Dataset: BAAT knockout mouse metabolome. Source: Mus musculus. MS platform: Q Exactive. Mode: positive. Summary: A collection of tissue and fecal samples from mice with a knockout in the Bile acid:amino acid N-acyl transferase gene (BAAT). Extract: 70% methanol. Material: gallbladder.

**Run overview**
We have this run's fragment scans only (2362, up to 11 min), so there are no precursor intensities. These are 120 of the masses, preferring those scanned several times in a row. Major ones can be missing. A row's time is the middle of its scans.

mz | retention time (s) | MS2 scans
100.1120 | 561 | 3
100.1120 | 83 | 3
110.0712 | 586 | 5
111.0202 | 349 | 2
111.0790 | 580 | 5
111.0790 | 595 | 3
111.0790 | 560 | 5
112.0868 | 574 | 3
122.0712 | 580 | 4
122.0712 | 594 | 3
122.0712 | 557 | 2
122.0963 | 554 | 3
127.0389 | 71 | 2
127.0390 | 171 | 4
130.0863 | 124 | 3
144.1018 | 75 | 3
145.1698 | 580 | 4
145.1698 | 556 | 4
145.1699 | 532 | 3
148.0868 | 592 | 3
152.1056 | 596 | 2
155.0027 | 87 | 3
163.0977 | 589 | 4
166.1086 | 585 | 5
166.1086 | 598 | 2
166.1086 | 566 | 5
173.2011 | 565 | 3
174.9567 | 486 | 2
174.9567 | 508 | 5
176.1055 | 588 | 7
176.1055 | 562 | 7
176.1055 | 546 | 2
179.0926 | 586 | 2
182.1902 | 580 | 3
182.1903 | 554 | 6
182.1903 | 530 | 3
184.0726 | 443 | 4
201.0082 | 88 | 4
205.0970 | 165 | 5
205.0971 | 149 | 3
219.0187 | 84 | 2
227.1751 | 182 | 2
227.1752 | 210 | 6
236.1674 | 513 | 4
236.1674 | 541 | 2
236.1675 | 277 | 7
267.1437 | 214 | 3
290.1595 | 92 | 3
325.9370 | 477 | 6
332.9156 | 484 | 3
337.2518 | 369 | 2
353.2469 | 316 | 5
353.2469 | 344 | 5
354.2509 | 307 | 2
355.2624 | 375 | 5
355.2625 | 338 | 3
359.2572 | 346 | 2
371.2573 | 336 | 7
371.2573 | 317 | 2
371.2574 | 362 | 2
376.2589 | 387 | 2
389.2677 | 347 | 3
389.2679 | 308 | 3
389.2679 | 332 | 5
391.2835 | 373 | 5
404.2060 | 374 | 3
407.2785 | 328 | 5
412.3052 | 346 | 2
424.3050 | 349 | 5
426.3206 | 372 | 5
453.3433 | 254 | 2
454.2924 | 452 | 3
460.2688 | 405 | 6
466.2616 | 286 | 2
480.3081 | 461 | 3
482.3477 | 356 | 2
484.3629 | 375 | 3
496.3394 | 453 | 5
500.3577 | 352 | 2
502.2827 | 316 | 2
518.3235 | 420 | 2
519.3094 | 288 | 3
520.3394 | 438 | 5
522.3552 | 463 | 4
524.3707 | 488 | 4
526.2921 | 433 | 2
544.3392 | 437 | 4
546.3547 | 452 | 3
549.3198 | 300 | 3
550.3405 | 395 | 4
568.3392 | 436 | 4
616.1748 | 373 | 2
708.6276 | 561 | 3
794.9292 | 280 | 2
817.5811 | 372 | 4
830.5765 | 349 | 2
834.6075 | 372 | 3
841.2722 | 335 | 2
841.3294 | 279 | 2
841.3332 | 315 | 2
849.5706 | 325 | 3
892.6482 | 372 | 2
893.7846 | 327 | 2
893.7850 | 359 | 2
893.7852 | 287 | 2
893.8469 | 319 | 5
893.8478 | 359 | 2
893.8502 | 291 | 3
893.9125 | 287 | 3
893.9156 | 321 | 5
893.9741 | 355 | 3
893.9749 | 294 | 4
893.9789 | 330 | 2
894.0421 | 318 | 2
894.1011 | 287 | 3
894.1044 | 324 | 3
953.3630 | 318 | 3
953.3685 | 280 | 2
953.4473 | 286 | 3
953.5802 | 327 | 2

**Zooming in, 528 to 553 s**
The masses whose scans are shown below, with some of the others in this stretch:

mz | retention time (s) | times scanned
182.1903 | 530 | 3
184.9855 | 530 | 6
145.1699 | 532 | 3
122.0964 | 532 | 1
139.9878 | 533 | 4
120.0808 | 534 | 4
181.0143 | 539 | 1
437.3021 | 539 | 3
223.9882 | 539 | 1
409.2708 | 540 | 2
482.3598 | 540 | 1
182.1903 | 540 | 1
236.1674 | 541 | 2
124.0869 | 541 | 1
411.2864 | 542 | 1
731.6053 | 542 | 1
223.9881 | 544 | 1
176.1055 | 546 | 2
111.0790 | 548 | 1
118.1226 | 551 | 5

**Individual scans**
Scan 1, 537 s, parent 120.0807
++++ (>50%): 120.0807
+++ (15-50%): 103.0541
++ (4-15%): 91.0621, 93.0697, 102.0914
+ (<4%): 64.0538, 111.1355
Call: Neutral losses: NH3 to 103.0541, HCN to 93.0697. The ion is C8H10N+. This scan alone may not settle the call.

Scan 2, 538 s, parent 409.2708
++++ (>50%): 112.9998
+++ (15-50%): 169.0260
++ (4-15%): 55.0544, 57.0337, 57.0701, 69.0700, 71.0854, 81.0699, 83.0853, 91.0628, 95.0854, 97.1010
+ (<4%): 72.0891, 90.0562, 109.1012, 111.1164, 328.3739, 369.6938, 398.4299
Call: Fragments: 169.0260 C4H10O5P+, 112.9998 CH6O4P+, 83.0853 C6H11+, 69.0700 C5H9+. C20H42O6P+; most likely C20H41O6P as [M+H]+. No structure assigned.
Possible structures for C20H41O6P [M+H]+ (probability): 19% CCCCCCCCCCCCCCCC1OCC(COP(=O)(O)OC)O1 (in silico); 81% not listed

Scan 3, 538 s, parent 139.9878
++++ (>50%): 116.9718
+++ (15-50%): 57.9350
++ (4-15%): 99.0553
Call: Reads as inorganic or metal-containing ion.

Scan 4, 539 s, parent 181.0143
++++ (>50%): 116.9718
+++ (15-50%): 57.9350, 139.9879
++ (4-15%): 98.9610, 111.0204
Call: Reads as inorganic or metal-containing ion.

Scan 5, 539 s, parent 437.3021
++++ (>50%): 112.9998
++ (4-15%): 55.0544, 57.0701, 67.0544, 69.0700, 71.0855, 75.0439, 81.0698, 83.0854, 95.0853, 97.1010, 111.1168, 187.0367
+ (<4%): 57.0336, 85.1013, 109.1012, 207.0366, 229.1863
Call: Fragment formulas: 112.9998 CH6O4P+, 97.1010 C7H13+, 83.0854 C6H11+, 75.0439 C3H7O2+, 69.0700 C5H9+, 55.0544 C4H7+. C22H46O6P+; most likely C22H45O6P as [M+H]+. No structure assigned.
Possible structures for C22H45O6P [M+H]+ (probability): 18% CCCCCCCCC=CCCCCCCCCOCC(O)COP(=O)(O)OC (in silico); 82% not listed

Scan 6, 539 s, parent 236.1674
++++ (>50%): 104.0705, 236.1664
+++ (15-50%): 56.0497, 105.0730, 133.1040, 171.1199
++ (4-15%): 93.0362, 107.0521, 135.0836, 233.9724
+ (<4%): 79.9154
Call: Candidate ion formulas, none certain: C11H26NO2S+ 0.83. If right, neutral C11H25NO2S, [M+H]+. Assuming C11H26NO2S+: assigned ions: 104.0705 C4H10NO2+, 56.0497 C3H6N+. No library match.

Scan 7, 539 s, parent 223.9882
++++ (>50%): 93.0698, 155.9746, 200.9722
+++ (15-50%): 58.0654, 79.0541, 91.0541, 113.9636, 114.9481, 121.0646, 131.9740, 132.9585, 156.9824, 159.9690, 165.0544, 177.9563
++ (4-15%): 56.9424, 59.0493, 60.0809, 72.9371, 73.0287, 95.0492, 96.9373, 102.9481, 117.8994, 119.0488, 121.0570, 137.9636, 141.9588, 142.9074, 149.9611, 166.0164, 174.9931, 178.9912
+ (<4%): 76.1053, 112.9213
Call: Reads as inorganic or metal-containing ion.

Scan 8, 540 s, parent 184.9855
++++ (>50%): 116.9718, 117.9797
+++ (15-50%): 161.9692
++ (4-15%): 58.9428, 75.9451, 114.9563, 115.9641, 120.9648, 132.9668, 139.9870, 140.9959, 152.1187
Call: Reads as inorganic or metal-containing ion.

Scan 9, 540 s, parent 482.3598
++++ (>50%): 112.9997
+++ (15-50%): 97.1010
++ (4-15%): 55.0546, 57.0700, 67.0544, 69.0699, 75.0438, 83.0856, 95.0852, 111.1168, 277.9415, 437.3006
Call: Fragment formulas: 112.9997 CH6O4P+, 97.1010 C7H13+. Ion formula probably C24H53NO6P+.
Possible structures for C24H49O6P [M+NH4]+ (probability): 10% CCCCCCCCC=CCCCCCCCCCCOCC(O)COP(=O)(O)OC (in silico); 3% CCCCCCCCC=CCCCCCCCCOCC(O)COP(=O)(OC)OCC (in silico); 87% not listed

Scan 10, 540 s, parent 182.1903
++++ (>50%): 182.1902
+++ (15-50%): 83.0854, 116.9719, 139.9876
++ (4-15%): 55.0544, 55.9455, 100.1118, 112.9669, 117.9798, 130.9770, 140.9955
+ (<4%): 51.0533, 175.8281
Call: Fragment formulas: 100.1118 C6H14N+, 83.0854 C6H11+, 55.0544 C4H7+. The ion is C12H24N+.

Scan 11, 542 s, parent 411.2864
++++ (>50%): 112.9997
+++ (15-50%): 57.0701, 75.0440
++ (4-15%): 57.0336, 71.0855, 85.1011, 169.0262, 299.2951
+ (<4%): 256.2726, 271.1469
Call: Fragment formulas: 112.9997 CH6O4P+, 75.0440 C3H7O2+. Tentatively mlpa(O-16:0), CCCCCCCCCCCCCCCCOCC(O)COP(=O)(O)OC or a related isomer (C20H43O6P, [M+H]+).

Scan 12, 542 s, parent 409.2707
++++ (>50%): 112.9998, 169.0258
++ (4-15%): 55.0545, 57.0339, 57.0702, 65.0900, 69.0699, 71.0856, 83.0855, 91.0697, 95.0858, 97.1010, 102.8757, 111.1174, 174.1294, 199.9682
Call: Fragment formulas: 169.0258 C4H10O5P+, 112.9998 CH6O4P+. C20H42O6P+; most likely C20H41O6P as [M+H]+. No structure assigned.
Possible structures for C20H41O6P [M+H]+ (probability): 19% CCCCCCCCCCCCCCCC1OCC(COP(=O)(O)OC)O1 (in silico); 81% not listed

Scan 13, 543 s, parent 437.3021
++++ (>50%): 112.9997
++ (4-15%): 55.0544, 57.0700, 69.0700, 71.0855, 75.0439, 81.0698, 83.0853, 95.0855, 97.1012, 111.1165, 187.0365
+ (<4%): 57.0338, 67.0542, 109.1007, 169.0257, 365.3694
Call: Fragments: 112.9997 CH6O4P+, 69.0700 C5H9+. C22H46O6P+; most likely C22H45O6P as [M+H]+. No structure assigned. Class: Glycerophospholipids.
Possible structures for C22H45O6P [M+H]+ (probability): 18% CCCCCCCCC=CCCCCCCCCOCC(O)COP(=O)(O)OC (in silico); 82% not listed

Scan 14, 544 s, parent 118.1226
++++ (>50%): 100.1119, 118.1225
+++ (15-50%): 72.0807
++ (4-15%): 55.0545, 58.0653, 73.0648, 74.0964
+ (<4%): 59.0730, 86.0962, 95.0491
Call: Neutral losses: H2O to 100.1119, C2H6O to 72.0807. Assigned ions: 100.1119 C6H14N+, 74.0964 C4H12N+, 73.0648 C4H9O+, 72.0807 C4H10N+, 58.0653 C3H8N+, 55.0545 C4H7+. [M+H]+ of C6H15NO, probably N,N-Diethylethanolamine, CCN(CC)CCO. Class: Organonitrogen compounds.
Possible structures for C6H15NO [M+H]+ (probability): 88% N,N-Diethylethanolamine, CCN(CC)CCO; 12% not listed

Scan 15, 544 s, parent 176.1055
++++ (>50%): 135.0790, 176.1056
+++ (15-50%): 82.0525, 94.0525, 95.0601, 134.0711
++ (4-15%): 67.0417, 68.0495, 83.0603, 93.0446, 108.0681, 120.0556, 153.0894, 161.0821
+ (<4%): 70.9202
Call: Small ions: 161.0821 C8H9N4+, 134.0711 C7H8N3+, 120.0556 C6H6N3+, 68.0495 C4H6N+. Formula: undetermined. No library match.

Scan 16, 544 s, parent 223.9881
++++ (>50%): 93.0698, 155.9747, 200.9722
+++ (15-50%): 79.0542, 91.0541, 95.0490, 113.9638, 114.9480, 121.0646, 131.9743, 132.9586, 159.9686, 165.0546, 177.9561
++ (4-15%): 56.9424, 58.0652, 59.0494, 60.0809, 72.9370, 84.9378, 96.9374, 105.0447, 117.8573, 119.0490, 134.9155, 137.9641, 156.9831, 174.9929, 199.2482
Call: Reads as inorganic or metal-containing ion.

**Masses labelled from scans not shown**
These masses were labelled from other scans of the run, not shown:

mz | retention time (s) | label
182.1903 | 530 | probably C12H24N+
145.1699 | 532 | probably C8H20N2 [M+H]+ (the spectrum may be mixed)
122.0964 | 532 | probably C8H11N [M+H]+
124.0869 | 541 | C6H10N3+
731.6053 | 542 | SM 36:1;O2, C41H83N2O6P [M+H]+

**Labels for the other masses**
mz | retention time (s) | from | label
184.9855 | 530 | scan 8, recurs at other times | probably an inorganic or metal-containing ion (perhaps background, or a peak's tail)
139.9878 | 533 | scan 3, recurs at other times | probably an inorganic or metal-containing ion (perhaps background, or a peak's tail)
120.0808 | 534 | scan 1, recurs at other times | probably C8H10N+ (perhaps background, or a peak's tail)
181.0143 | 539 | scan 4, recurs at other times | probably an inorganic or metal-containing ion (perhaps background, or a peak's tail)
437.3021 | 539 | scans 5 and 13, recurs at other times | probably C22H45O6P [M+H]+ (perhaps background, or a peak's tail)
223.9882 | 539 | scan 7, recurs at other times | probably an inorganic or metal-containing ion (perhaps background, or a peak's tail)
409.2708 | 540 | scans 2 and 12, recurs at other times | probably C20H41O6P [M+H]+ (perhaps background, or a peak's tail)
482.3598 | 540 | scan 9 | tentatively C24H53NO6P+
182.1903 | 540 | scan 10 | probably C12H24N+
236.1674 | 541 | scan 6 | unknown
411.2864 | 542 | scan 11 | tentatively mlpa(O-16:0) or an isomer, C20H43O6P [M+H]+
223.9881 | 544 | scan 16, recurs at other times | probably an inorganic or metal-containing ion (perhaps background, or a peak's tail)
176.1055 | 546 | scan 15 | unknown
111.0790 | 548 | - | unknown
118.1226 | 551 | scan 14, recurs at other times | likely N,N-Diethylethanolamine, C6H15NO [M+H]+, usually a lab contaminant (perhaps background, or a peak's tail)